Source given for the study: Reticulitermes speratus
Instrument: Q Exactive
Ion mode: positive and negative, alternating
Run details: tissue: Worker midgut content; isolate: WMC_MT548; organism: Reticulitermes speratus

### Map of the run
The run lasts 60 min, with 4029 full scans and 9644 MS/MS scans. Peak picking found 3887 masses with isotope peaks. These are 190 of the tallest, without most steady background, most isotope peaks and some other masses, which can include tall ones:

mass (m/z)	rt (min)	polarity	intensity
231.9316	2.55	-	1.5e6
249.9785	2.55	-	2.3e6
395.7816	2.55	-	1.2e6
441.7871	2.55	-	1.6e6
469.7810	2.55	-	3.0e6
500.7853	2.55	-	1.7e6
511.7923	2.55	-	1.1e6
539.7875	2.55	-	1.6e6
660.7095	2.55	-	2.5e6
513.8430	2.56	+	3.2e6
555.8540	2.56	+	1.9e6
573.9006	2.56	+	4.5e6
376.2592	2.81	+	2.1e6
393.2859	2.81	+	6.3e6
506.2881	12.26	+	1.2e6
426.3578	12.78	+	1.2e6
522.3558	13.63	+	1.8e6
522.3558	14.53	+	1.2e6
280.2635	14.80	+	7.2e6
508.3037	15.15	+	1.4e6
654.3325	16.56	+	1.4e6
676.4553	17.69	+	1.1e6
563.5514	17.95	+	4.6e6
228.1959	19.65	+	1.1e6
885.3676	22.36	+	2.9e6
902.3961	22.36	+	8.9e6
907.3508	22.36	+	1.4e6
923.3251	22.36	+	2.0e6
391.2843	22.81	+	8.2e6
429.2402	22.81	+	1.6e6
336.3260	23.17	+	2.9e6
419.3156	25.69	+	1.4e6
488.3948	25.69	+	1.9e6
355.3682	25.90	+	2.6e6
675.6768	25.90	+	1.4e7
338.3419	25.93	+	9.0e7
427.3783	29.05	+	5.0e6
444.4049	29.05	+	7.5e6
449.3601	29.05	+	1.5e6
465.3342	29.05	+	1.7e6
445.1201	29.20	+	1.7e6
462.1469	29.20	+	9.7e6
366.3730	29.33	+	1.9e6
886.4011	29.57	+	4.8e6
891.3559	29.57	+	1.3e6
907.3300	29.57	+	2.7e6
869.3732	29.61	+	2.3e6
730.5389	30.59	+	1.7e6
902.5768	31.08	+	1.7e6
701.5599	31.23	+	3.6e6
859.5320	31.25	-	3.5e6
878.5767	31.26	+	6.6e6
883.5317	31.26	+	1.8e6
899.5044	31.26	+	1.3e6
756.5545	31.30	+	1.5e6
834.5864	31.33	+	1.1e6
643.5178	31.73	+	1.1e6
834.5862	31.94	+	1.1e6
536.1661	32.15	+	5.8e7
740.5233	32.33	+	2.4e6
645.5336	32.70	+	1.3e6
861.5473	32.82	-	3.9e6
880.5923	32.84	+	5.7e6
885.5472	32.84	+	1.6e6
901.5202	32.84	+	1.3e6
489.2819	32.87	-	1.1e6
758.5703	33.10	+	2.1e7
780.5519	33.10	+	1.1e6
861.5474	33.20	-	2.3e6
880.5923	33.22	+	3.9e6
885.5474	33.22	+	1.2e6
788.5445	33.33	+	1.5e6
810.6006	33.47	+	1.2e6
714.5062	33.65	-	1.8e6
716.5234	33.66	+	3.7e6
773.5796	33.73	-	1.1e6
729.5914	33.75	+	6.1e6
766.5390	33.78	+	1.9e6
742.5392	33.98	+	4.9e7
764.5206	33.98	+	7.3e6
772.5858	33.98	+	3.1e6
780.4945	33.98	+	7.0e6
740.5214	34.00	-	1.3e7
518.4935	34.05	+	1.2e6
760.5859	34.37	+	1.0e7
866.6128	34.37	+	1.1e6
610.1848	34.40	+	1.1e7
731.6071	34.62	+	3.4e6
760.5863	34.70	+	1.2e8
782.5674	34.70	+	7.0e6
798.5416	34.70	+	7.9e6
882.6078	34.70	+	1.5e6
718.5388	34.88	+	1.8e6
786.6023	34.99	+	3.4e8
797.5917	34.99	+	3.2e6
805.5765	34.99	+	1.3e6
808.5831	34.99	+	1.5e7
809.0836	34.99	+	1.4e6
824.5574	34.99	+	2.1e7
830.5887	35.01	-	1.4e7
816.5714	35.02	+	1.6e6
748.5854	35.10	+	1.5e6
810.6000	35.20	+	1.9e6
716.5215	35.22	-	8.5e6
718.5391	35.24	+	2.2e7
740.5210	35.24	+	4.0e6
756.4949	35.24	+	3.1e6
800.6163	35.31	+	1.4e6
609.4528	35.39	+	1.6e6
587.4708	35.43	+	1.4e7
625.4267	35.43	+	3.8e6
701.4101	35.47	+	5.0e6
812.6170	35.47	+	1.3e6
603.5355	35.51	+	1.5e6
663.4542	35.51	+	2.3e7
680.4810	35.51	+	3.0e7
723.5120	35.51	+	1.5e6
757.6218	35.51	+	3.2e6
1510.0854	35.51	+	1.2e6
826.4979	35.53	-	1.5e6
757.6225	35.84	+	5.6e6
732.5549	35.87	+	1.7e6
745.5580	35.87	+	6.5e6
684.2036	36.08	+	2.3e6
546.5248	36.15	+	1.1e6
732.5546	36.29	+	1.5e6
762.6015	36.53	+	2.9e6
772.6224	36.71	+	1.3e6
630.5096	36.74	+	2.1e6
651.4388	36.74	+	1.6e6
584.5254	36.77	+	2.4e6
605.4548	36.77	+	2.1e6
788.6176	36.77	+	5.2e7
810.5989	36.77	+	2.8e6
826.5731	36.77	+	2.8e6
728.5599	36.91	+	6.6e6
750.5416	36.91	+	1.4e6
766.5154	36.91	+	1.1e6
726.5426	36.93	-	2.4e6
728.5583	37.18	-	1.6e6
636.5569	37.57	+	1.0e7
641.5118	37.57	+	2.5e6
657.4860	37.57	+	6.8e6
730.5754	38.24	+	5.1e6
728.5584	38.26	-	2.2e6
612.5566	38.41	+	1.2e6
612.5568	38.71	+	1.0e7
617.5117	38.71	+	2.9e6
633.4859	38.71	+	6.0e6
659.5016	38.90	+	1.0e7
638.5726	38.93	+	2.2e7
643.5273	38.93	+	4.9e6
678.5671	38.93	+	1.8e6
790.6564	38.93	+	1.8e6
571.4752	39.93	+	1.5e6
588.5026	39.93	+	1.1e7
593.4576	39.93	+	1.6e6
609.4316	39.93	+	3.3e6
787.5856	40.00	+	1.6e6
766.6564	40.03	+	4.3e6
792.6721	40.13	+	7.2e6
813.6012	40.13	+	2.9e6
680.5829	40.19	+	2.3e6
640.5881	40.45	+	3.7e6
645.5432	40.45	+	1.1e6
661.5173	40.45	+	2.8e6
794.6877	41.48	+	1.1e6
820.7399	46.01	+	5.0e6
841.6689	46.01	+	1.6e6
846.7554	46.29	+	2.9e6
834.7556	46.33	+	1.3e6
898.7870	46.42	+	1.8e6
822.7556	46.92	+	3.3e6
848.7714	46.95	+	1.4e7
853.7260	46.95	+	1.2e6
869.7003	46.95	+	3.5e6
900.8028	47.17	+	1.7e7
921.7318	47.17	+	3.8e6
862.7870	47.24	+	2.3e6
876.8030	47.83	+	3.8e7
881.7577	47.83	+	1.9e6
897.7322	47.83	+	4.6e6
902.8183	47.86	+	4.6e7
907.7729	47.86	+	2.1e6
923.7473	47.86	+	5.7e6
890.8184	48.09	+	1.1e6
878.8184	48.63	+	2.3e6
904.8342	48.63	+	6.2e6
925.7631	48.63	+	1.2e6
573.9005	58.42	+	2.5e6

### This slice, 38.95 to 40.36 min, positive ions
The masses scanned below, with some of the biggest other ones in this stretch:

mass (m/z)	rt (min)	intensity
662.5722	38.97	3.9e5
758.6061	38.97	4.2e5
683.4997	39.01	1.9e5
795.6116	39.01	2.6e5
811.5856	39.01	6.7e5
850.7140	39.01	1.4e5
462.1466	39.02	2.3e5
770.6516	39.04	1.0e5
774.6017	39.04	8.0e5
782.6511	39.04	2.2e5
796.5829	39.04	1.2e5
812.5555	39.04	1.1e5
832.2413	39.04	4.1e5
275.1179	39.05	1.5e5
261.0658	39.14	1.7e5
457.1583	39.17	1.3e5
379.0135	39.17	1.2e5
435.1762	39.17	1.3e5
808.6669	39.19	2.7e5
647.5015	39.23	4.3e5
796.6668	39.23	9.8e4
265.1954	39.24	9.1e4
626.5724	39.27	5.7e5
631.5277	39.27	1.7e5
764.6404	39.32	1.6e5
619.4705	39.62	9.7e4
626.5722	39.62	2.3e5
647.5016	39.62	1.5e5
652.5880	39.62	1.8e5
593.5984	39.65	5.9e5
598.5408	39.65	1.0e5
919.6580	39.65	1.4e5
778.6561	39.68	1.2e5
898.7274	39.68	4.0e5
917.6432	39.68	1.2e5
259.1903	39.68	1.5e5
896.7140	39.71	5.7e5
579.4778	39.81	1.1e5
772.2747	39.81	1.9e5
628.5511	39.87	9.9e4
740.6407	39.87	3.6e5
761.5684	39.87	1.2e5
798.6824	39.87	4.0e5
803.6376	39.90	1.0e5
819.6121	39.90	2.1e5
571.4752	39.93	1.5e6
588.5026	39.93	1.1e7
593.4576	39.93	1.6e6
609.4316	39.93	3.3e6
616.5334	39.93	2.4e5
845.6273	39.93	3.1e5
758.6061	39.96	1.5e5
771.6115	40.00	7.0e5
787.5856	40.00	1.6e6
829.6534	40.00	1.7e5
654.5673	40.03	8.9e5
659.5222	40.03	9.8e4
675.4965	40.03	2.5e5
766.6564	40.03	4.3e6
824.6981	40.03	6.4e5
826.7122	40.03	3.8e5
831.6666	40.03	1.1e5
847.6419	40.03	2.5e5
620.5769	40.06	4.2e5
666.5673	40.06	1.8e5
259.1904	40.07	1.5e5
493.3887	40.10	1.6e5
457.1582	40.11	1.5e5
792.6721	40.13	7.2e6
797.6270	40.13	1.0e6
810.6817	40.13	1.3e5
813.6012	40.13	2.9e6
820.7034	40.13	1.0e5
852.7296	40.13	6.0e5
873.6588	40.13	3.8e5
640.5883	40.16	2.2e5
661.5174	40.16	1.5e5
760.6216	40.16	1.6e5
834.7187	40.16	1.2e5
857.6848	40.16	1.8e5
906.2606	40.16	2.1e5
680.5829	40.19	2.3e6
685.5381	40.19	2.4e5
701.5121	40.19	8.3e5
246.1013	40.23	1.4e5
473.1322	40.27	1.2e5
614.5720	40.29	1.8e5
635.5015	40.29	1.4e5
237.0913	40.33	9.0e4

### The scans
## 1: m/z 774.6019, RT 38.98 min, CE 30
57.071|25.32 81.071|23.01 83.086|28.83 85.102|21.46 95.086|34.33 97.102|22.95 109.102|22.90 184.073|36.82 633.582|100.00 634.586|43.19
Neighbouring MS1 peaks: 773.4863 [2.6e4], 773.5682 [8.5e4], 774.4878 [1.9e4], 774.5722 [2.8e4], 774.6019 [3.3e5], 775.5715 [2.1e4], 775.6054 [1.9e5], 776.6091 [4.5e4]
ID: Composition C43H85NO8P+; not identified further. Confidence 0.90.
Peak formulas, by exact mass:
633.582: C41H77O4+ loss of C2H8NO4P
184.073: C5H15NO4P+
109.102: C8H13+
97.102: C7H13+
95.086: C7H11+
85.102: C6H13+
83.086: C6H11+
81.071: C6H9+
57.071: C4H9+

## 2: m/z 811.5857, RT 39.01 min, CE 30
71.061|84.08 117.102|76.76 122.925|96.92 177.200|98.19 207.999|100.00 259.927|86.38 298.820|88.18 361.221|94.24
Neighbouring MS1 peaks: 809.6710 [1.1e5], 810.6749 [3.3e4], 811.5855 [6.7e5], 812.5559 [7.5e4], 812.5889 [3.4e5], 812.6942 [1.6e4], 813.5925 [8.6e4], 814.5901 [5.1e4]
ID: Tentative composition C48H84KO7+. Another ion of the same compound would help confirm this. Much of the strong signal is not assigned to this ion.

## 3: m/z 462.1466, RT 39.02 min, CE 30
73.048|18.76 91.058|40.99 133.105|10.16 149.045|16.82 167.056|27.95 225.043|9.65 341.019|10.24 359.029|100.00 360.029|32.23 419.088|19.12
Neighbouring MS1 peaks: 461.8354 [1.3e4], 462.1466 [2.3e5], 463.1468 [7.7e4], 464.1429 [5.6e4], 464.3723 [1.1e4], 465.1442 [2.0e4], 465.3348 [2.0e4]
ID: Likely siloxane background ion. Confidence 0.95.

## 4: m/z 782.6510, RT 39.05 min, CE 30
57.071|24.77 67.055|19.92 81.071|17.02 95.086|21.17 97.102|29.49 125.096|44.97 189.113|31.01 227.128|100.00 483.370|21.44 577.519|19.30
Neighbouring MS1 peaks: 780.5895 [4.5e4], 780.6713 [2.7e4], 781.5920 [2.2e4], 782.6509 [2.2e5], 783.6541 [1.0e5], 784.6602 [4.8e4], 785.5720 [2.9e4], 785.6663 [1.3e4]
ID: Tentative composition C46H88NO8+.
Peak formulas, by exact mass:
483.370: C28H51O6+
227.128: C12H19O4+
189.113: C9H17O4+
125.096: C8H13O+
97.102: C7H13+
95.086: C7H11+
81.071: C6H9+
67.055: C5H7+
57.071: C4H9+

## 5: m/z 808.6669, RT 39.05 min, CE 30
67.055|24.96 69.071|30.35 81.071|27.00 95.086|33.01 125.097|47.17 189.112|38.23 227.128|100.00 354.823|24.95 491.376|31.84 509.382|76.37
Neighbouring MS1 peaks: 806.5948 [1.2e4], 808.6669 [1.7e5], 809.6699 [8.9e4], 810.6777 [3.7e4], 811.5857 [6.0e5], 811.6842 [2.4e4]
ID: Tentative composition C48H90NO8+.
Peak formulas, by exact mass:
227.128: C12H19O4+
189.112: C9H17O4+
125.097: C8H13O+
95.086: C7H11+
81.071: C6H9+
69.071: C5H9+
67.055: C5H7+

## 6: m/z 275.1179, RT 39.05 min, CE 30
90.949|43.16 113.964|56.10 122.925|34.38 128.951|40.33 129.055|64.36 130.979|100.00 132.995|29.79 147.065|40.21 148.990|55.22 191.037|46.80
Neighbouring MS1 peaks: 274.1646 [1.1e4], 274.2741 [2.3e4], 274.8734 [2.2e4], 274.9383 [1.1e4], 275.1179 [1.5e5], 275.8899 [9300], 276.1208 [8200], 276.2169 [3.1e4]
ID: Likely iron adduct ion: FeC11H25NO3+. Confidence 0.91.

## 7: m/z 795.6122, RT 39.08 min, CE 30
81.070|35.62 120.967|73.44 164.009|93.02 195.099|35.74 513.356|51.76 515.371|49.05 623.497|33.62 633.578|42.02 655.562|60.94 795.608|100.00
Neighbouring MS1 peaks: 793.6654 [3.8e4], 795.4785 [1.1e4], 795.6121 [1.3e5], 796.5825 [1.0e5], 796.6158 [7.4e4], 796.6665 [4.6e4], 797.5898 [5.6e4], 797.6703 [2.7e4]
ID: Comes out with scan 2, and together they fit one molecule, C48H84O7, as [M+K]+ there and [M+Na]+ here. From this scan alone: No formula scored well. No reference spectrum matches.

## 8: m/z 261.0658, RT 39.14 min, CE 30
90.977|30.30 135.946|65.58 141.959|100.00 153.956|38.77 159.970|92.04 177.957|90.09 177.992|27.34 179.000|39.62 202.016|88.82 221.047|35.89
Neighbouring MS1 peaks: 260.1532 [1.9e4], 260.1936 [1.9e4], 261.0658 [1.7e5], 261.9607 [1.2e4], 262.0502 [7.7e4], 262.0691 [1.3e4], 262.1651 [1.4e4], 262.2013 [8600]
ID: Likely iron adduct ion: FeC9H19NO4+. Confidence 0.83.

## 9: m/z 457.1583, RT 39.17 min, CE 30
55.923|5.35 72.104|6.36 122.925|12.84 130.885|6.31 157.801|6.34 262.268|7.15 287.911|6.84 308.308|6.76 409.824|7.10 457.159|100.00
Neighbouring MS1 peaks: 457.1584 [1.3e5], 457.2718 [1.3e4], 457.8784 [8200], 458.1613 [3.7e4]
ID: Composition C21H26N2NaO8+; not identified further. Another ion of the same compound would help confirm this.

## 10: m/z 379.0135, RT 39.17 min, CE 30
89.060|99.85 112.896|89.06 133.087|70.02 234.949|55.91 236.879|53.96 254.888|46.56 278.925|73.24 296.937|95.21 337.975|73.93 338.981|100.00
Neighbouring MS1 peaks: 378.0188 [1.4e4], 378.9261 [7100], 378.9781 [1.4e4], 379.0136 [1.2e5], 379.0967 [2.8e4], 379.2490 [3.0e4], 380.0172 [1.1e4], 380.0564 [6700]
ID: Likely inorganic or metal-containing ion. Confidence 0.80.

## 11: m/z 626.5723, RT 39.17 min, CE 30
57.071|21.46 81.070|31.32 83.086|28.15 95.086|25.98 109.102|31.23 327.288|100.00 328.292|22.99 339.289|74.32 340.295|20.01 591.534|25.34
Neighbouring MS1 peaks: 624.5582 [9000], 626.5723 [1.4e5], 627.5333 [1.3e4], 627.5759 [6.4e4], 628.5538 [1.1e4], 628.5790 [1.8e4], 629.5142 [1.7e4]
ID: The fragments point to diacylglycerol: DG 17:0_18:1, C38H72O5, [M+NH4]+.
Peak formulas, by exact mass:
591.534: C38H71O4+ loss of H2O + NH3
339.289: C21H39O3+
109.102: C8H13+
95.086: C7H11+
83.086: C6H11+
81.070: C6H9+
57.071: C4H9+

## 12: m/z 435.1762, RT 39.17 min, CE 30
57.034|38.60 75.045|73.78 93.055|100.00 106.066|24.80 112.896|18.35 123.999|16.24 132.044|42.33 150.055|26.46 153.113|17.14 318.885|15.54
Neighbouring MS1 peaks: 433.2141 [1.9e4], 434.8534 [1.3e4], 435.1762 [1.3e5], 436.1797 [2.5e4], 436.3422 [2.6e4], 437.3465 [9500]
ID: Tentative composition C21H27N2O8+. Confidence 0.63.
Peak formulas, by exact mass:
150.055: C8H8NO2+
132.044: C8H6NO+
106.066: C7H8N+
93.055: C3H9O3+
75.045: C3H7O2+
57.034: C3H5O+
Possible structures for C21H26N2O8 [M+H]+ (probability):
0.18 O=C(Nc1ccc(Cc2ccc(NC(=O)OCC(O)CO)cc2)cc1)OCC(O)CO (in silico)
0.82 not listed

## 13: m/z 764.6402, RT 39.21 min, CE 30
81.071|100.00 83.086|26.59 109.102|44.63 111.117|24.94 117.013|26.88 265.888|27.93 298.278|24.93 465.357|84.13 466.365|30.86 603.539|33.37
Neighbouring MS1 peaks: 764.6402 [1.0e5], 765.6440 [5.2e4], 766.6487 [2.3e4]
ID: Tentative composition C46H86NO7+.

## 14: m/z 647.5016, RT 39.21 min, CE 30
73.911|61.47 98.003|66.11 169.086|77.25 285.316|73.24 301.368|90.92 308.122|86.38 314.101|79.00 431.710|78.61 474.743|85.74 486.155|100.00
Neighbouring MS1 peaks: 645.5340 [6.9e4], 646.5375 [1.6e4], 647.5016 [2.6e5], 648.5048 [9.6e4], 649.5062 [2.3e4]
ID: Appears at about the same time as scan 11, and together they fit one molecule, C38H72O5, as [M+NH4]+ there and [M+K]+ here. That would make the ion C38H72KO5+.

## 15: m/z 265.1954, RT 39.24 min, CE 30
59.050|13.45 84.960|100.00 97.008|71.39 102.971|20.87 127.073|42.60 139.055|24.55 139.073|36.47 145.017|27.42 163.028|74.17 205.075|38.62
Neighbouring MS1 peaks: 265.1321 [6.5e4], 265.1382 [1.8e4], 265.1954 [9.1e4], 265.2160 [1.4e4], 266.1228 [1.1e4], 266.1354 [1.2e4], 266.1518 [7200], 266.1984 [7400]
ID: No formula scored well. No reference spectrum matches. The spectrum may be mixed.

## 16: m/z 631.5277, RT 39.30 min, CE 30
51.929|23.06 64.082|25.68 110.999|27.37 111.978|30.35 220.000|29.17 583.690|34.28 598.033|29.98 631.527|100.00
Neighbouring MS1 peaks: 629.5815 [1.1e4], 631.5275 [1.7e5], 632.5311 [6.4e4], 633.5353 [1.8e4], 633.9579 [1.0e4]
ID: Appears at about the same time as scan 11, and the two masses fit one molecule, C38H72O5, as [M+NH4]+ there and [M+Na]+ here. The ion is then C38H72NaO5+.

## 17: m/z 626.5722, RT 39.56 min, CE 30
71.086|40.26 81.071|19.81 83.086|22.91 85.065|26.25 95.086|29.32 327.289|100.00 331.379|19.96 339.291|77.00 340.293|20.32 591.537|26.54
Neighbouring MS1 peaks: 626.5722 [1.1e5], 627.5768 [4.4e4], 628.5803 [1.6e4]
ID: diacylglycerol; DG 17:0_18:1; C38H72O5; [M+NH4]+.
Peak formulas, by exact mass:
591.537: C38H71O4+ loss of H2O + NH3
339.291: C21H39O3+
95.086: C7H11+
85.065: C5H9O+
83.086: C6H11+
81.071: C6H9+
71.086: C5H11+

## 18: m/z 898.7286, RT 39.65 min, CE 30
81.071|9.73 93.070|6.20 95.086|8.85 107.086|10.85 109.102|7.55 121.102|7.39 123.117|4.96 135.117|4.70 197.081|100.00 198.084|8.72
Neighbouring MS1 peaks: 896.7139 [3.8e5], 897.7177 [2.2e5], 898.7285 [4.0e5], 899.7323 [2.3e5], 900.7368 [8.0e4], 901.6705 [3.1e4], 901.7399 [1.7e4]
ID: No formula scored well. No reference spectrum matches.

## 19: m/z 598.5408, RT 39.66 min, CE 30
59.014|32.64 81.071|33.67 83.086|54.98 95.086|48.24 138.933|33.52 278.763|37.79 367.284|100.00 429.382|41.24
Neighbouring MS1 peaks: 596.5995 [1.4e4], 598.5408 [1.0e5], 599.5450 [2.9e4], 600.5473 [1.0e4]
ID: Tentative composition C36H72NO5+. Much of the strong signal is not assigned to this ion.

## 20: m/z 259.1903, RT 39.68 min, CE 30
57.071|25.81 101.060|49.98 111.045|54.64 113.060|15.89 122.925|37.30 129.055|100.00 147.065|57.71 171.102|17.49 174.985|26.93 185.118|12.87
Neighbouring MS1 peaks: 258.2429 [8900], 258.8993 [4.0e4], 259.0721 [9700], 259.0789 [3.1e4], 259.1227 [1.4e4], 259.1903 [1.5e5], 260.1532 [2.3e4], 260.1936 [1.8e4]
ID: Ion C14H27O4+, likely [M+H]+ of C14H26O4; structure open. Confidence 0.97. Class: Fatty Acyls.
Peak formulas, by exact mass:
185.118: C10H17O3+ loss of C4H10O
171.102: C9H15O3+ loss of C5H12O
147.065: C6H11O4+ loss of C8H16
129.055: C6H9O3+ loss of C8H18O
113.060: C6H9O2+ loss of C8H18O2
111.045: C6H7O2+
101.060: C5H9O2+ loss of C9H18O2
57.071: C4H9+
Possible structures for C14H26O4 [M+H]+ (probability):
0.49 Diisobutyl adipate, CC(C)COC(=O)CCCCC(=O)OCC(C)C
0.13 dibutyladipate, CCCCOC(=O)CCCCC(=O)OCCCC
0.38 not listed

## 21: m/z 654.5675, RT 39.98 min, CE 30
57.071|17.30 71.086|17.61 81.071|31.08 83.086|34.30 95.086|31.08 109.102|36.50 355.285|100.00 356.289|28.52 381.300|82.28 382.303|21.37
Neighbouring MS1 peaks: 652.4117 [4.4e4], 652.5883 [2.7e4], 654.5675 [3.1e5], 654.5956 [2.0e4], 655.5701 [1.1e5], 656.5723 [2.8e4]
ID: Ion C39H76NO6+, likely [M+NH4]+ of C39H72O6; structure open. Confidence 0.99. Class: Glycerolipids.
Peak formulas, by exact mass:
381.300: C23H41O4+
355.285: C21H39O4+
109.102: C8H13+
95.086: C7H11+
83.086: C6H11+
81.071: C6H9+
71.086: C5H11+
57.071: C4H9+

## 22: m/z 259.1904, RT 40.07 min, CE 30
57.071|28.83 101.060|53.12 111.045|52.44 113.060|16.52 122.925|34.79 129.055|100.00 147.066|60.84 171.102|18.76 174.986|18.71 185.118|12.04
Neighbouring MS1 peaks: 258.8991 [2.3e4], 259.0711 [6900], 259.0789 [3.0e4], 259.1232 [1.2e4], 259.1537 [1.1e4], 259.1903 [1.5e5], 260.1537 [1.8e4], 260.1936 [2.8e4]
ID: [M+H]+ of C14H26O4; best candidate, uncertain: dibutyladipate, CCCCOC(=O)CCCCC(=O)OCCCC. Confidence 0.55. Class: Fatty Acyls.
Peak formulas, by exact mass:
185.118: C10H17O3+ loss of C4H10O
171.102: C9H15O3+ loss of C5H12O
147.066: C6H11O4+ loss of C8H16
129.055: C6H9O3+ loss of C8H18O
113.060: C6H9O2+ loss of C8H18O2
111.045: C6H7O2+
101.060: C5H9O2+ loss of C9H18O2
57.071: C4H9+
Possible structures for C14H26O4 [M+H]+ (probability):
0.55 dibutyladipate, CCCCOC(=O)CCCCC(=O)OCCCC
0.19 Diisobutyl adipate, CC(C)COC(=O)CCCCC(=O)OCC(C)C
0.26 not listed

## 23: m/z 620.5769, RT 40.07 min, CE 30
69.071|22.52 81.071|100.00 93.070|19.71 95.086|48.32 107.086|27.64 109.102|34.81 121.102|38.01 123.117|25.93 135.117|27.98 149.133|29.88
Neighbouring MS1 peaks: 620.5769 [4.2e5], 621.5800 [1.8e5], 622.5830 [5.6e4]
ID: Tentative composition C43H74NO+. Confidence 0.76.
Peak formulas, by exact mass:
149.133: C11H17+
135.117: C10H15+
123.117: C9H15+
121.102: C9H13+
109.102: C8H13+
107.086: C8H11+
95.086: C7H11+
93.070: C7H9+
81.071: C6H9+
69.071: C5H9+

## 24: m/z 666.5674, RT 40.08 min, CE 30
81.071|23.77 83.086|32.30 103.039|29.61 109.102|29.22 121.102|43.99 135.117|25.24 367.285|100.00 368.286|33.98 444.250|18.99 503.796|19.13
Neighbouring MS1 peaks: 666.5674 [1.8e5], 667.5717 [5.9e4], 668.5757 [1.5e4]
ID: Ion C40H76NO6+, likely [M+NH4]+ of C40H72O6; structure open. Confidence 0.92.
Peak formulas, by exact mass:
367.285: C22H39O4+
135.117: C10H15+
121.102: C9H13+
109.102: C8H13+
103.039: C4H7O3+
83.086: C6H11+
81.071: C6H9+
Possible structures for C40H72O6 [M+NH4]+ (probability):
0.26 CCCCCCCCC=CCCCCCCCC(=O)OCC(COC=O)OC(=O)CCCCCCCC=CCCCCCCCC
0.21 CCCCCCCCC=CCCCCCCCC(=O)OCC(COC(=O)CCCCCCCC=CCCCCCCCC)OC=O
0.53 not listed

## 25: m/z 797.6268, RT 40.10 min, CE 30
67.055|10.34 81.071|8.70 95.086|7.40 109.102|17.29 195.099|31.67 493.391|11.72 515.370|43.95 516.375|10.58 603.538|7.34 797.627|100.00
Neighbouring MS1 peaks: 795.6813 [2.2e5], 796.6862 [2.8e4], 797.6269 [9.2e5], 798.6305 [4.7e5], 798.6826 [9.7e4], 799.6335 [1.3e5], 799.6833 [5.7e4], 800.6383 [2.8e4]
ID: Composition C48H86NaO7+; not identified further. Confidence 0.93. Class: Glycerolipids.
Peak formulas, by exact mass:
797.627: C48H86NaO7+ (precursor)
603.538: C39H71O4+ loss of C9H15NaO3
493.391: C30H53O5+
195.099: C9H16NaO3+
109.102: C8H13+
95.086: C7H11+
81.071: C6H9+
67.055: C5H7+

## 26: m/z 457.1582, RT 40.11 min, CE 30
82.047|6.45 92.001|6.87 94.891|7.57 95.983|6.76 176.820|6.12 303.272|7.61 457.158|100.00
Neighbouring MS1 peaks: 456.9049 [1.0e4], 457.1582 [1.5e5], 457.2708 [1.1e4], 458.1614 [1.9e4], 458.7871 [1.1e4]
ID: Composition C21H26N2NaO8+; not identified further. Another ion of the same compound would help confirm this.

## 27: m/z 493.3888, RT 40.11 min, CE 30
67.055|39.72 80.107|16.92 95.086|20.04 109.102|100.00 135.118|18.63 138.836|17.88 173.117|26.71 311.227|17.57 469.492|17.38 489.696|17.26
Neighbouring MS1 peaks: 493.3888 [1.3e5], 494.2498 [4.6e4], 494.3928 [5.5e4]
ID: Tentative composition C30H53O5+. Confidence 0.76.
Peak formulas, by exact mass:
173.117: C9H17O3+
135.118: C10H15+
109.102: C8H13+
95.086: C7H11+
67.055: C5H7+
Possible structures for C30H52O5 [M+H]+ (probability):
0.29 Teurilene, CC(C)=CCCC(C)(O)C1CCC(C)(C2CCC(C3(C)CCC(C(C)(O)CCC=C(C)C)O3)O2)O1
0.10 CC(CCC(O)C(C)(C)O)C1C(O)CC2(C)C3CC(O)C4C(C)(C)C(O)CCC45CC35CCC12C
0.06 CC(C)=CCCC(C)(O)C1CCC2(C)C1C(O)CC1C3(C)CCC(O)C(C)(C)C3C(O)C(O)C12C
0.55 not listed

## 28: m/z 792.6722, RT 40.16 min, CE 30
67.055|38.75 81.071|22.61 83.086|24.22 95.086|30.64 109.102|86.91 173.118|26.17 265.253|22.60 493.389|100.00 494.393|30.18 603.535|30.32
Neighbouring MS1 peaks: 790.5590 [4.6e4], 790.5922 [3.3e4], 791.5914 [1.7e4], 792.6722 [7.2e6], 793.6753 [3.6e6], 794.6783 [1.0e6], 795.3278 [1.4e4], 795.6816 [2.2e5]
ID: Elutes with scan 25, and the two masses fit one molecule, C48H86O7, as [M+Na]+ there and [M+NH4]+ here. The ion is then C48H90NO7+.
Peak formulas, by exact mass:
603.535: C39H71O4+ loss of C9H19NO3
493.389: C30H53O5+
265.253: C18H33O+
173.118: C9H17O3+
109.102: C8H13+
95.086: C7H11+
83.086: C6H11+
81.071: C6H9+
67.055: C5H7+

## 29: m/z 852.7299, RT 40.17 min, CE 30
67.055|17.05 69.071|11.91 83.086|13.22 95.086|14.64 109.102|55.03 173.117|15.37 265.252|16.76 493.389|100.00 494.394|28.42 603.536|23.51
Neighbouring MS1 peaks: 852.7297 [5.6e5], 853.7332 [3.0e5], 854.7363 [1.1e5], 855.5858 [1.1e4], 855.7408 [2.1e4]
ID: Tentative composition C51H98NO8+. Confidence 0.58.
Peak formulas, by exact mass:
603.536: C39H71O4+
493.389: C30H53O5+
265.252: C18H33O+
173.117: C9H17O3+
109.102: C8H13+
95.086: C7H11+
83.086: C6H11+
69.071: C5H9+
67.055: C5H7+

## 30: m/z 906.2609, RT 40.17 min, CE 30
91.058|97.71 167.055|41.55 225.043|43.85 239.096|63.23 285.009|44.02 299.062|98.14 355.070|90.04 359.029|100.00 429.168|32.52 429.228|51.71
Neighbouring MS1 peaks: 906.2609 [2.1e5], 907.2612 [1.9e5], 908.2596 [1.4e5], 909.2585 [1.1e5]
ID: Likely siloxane background ion. Confidence 0.95.

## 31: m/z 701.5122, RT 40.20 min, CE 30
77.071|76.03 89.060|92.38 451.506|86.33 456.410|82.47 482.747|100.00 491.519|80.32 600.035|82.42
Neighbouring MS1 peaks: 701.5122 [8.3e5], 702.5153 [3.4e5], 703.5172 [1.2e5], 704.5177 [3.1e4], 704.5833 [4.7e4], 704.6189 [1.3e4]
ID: Composition C41H74KO6+; not identified further. Another ion of the same compound would help confirm this.

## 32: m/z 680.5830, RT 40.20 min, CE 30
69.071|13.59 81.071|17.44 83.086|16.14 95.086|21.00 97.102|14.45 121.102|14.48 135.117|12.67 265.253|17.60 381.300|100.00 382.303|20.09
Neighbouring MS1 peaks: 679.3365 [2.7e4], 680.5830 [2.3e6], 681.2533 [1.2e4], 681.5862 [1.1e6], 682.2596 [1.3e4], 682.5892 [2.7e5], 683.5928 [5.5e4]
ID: Appears at about the same time as scan 31, and the two masses fit one molecule, C41H74O6, as [M+K]+ there and [M+NH4]+ here. That would make the ion C41H78NO6+.
Peak formulas, by exact mass:
381.300: C23H41O4+
265.253: C18H33O+
135.117: C10H15+
121.102: C9H13+
97.102: C7H13+
95.086: C7H11+
83.086: C6H11+
81.071: C6H9+
69.071: C5H9+

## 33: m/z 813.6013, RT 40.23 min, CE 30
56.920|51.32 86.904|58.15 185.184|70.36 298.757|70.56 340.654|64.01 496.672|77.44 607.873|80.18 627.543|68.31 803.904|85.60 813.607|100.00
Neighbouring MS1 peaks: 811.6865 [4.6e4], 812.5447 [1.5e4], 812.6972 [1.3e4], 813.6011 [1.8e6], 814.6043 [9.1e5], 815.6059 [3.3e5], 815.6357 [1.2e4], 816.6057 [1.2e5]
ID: Elutes with scan 25, and together they fit one molecule, C48H86O7, as [M+Na]+ there and [M+K]+ here. That would make the ion C48H86KO7+.

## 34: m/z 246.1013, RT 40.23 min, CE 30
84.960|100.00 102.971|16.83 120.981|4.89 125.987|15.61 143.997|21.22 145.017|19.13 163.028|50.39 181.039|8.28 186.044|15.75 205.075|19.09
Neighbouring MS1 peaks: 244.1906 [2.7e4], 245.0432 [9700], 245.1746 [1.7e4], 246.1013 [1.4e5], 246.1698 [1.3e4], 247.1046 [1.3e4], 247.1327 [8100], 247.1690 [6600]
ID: Likely calcium adduct ion: CaC9H20NO4+. Confidence 0.85.

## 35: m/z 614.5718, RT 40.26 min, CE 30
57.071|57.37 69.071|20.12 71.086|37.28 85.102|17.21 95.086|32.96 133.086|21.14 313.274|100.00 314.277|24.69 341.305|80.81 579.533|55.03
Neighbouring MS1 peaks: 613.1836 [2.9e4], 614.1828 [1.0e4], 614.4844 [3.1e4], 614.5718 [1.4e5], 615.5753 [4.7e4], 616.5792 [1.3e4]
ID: DG 16:0_18:0, C37H72O5, [M+NH4]+; diacylglycerol by its class-specific fragments.
Peak formulas, by exact mass:
341.305: C21H41O3+
313.274: C19H37O3+
95.086: C7H11+
85.102: C6H13+
71.086: C5H11+
69.071: C5H9+
57.071: C4H9+

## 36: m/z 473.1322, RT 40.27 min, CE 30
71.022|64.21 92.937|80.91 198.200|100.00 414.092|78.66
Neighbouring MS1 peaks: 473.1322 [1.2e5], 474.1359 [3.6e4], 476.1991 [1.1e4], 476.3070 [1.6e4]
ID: Composition C21H26KN2O8+; not identified further. Another ion of the same compound would help confirm this. Much of the strong signal is not assigned to this ion.

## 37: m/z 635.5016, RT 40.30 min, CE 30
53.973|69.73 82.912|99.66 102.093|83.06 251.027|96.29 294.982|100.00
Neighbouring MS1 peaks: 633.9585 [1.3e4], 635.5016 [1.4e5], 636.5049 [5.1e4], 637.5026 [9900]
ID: Elutes with scan 35, and the two masses fit one molecule, C37H72O5, as [M+NH4]+ there and [M+K]+ here. So this ion is probably C37H72KO5+.

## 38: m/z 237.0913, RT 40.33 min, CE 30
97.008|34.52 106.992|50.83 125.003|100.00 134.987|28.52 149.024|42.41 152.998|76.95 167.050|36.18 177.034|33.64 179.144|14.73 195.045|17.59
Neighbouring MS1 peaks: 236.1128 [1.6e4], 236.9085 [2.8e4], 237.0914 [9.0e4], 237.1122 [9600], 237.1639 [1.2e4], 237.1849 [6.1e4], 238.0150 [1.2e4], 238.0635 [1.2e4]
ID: No formula scored well. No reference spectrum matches. The spectrum may be mixed.

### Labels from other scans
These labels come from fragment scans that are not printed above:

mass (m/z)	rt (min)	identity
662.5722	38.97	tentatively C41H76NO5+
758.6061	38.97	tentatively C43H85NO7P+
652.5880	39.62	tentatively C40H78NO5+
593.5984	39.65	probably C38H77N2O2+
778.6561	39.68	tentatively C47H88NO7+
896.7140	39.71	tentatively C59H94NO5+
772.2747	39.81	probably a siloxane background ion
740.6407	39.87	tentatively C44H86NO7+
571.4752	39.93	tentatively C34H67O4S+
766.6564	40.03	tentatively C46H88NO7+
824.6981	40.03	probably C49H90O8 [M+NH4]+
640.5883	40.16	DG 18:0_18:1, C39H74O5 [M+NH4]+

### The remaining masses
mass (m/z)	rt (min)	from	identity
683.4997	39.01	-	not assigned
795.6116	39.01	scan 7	not assigned
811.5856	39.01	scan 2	tentatively C48H84KO7+ (the spectrum may be mixed)
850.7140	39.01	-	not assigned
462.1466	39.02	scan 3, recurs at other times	probably a siloxane background ion (perhaps background, or a peak's tail)
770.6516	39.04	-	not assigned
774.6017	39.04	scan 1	C43H85NO8P+, which with 796.5829 and 812.5555 fits [M+H]+ of C43H84NO8P
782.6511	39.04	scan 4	tentatively C46H88NO8+
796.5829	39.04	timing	probably [M+Na]+ of the molecule that gives 774.6017 (C43H84NO8P)
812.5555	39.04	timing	probably [M+K]+ of the molecule that gives 774.6017 (C43H84NO8P)
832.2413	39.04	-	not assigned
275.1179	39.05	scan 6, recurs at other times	probably an iron adduct ion (perhaps background, or a peak's tail)
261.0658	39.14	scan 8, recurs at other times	probably an iron adduct ion (perhaps background, or a peak's tail)
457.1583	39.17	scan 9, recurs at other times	probably C21H26N2NaO8+ (perhaps background, or a peak's tail)
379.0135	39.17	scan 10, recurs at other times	probably an inorganic or metal-containing ion (perhaps background, or a peak's tail)
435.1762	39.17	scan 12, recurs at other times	tentatively C21H27N2O8+ (perhaps background, or a peak's tail)
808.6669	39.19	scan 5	tentatively C48H90NO8+
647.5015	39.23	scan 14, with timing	probably [M+K]+ of the molecule that gives 626.5724 (DG 17:0_18:1)
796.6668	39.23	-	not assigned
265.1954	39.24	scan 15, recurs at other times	not assigned (perhaps background, or a peak's tail)
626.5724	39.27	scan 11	DG 17:0_18:1, C38H72O5 [M+NH4]+
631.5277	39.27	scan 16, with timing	probably [M+Na]+ of the molecule that gives 626.5724 (DG 17:0_18:1)
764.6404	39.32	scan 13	tentatively C46H86NO7+
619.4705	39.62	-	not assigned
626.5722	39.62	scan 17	DG 17:0_18:1, C38H72O5 [M+NH4]+
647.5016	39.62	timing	probably [M+K]+ of the molecule that gives 626.5722 (DG 17:0_18:1)
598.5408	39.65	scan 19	tentatively C36H72NO5+ (the spectrum may be mixed)
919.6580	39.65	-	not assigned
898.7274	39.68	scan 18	not assigned
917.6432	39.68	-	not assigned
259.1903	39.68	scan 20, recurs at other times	probably C14H26O4 [M+H]+ (perhaps background, or a peak's tail)
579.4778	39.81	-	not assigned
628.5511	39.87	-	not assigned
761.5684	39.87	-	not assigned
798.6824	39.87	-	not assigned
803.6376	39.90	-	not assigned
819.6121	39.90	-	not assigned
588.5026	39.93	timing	probably [M+NH4]+ of the molecule that gives 571.4752 (tentatively C34H66O4S)
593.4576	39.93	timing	probably [M+Na]+ of the molecule that gives 571.4752 (tentatively C34H66O4S)
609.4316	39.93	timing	probably [M+K]+ of the molecule that gives 571.4752 (tentatively C34H66O4S)
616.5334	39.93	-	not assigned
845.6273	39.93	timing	probably [M+K]+ of the molecule that gives 824.6981 (C49H90O8)
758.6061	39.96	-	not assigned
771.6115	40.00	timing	probably [M+Na]+ of the molecule that gives 766.6564 (tentatively C46H84O7)
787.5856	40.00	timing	probably [M+K]+ of the molecule that gives 766.6564 (tentatively C46H84O7)
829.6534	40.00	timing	probably [M+Na]+ of the molecule that gives 824.6981 (C49H90O8)
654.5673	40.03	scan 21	probably C39H72O6 [M+NH4]+
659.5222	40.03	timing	probably [M+Na]+ of the molecule that gives 654.5673 (C39H72O6)
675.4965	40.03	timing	probably [M+K]+ of the molecule that gives 654.5673 (C39H72O6)
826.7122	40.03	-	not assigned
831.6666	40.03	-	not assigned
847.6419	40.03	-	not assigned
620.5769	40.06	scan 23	tentatively C43H74NO+
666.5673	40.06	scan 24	probably C40H72O6 [M+NH4]+
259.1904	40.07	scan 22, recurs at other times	tentatively dibutyladipate, C14H26O4 [M+H]+, usually a lab contaminant (perhaps background, or a peak's tail)
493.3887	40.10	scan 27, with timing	C30H53O5+, probably an in-source fragment of the molecule that gives 852.7296 (tentatively C51H94O8)
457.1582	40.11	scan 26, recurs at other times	probably C21H26N2NaO8+ (perhaps background, or a peak's tail)
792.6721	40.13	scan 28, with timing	probably [M+NH4]+ of the molecule that gives 797.6270 (C48H86O7)
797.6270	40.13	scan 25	C48H86NaO7+, which with 792.6721 and 813.6012 fits [M+Na]+ of C48H86O7
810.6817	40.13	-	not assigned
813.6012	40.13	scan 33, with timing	probably [M+K]+ of the molecule that gives 797.6270 (C48H86O7)
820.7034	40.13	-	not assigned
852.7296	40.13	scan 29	tentatively C51H98NO8+, which with 857.6848, 873.6588 and 493.3887 fits [M+NH4]+ of C51H94O8
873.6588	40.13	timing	probably [M+K]+ of the molecule that gives 852.7296 (tentatively C51H94O8)
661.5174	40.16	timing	probably [M+K]+ of the molecule that gives 640.5883 (DG 18:0_18:1)
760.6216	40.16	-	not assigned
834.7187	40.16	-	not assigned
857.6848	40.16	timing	probably [M+Na]+ of the molecule that gives 852.7296 (tentatively C51H94O8)
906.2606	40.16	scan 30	probably a siloxane background ion
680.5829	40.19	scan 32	probably C41H74O6 [M+NH4]+
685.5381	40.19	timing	probably [M+Na]+ of the molecule that gives 680.5829 (C41H74O6)
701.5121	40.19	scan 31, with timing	probably [M+K]+ of the molecule that gives 680.5829 (C41H74O6)
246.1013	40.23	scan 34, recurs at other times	probably a calcium adduct ion (perhaps background, or a peak's tail)
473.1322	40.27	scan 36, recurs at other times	probably C21H26KN2O8+ (the spectrum may be mixed) (perhaps background, or a peak's tail)
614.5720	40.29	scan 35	DG 16:0_18:0, C37H72O5 [M+NH4]+
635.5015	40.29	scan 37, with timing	probably [M+K]+ of the molecule that gives 614.5720 (DG 16:0_18:0)
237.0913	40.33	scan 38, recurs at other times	not assigned (perhaps background, or a peak's tail)

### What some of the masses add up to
- At 39.04 min, 3 masses probably come from one molecule, C43H84NO8P: 774.6017 [M+H]+, 796.5829 [M+Na]+ and 812.5555 [M+K]+.
- At 39.27 min, 3 masses probably come from one molecule, DG 17:0_18:1 (C38H72O5): 626.5724 [M+NH4]+, 631.5277 [M+Na]+ and 647.5015 [M+K]+.
- At 39.62 min, 2 masses probably come from one molecule, DG 17:0_18:1 (C38H72O5): 626.5722 [M+NH4]+ and 647.5016 [M+K]+.
- At 39.93 min, 4 masses probably come from one molecule, C34H66O4S: 571.4752 [M+H]+, 593.4576 [M+Na]+, 588.5026 [M+NH4]+ and 609.4316 [M+K]+.
- At 40.03 min, 3 masses probably come from one molecule, C39H72O6: 654.5673 [M+NH4]+, 659.5222 [M+Na]+ and 675.4965 [M+K]+.
- At 40.03 min, 3 masses probably come from one molecule, C49H90O8: 824.6981 [M+NH4]+, 829.6534 [M+Na]+ and 845.6273 [M+K]+.
- At 40.03 min, 3 masses probably come from one molecule, C46H84O7: 766.6564 [M+NH4]+, 771.6115 [M+Na]+ and 787.5856 [M+K]+.
- At 40.13 min, 3 masses probably come from one molecule, C48H86O7: 797.6270 [M+Na]+, 792.6721 [M+NH4]+ and 813.6012 [M+K]+.
- At 40.13 min, 4 masses probably come from one molecule, C51H94O8: 852.7296 [M+NH4]+, 857.6848 [M+Na]+, 873.6588 [M+K]+ and 493.3887 fragment.
- At 40.16 min, 2 masses probably come from one molecule, DG 18:0_18:1 (C39H74O5): 640.5883 [M+NH4]+ and 661.5174 [M+K]+.
- At 40.19 min, 3 masses probably come from one molecule, C41H74O6: 680.5829 [M+NH4]+, 685.5381 [M+Na]+ and 701.5121 [M+K]+.
- At 40.29 min, 2 masses probably come from one molecule, DG 16:0_18:0 (C37H72O5): 614.5720 [M+NH4]+ and 635.5015 [M+K]+.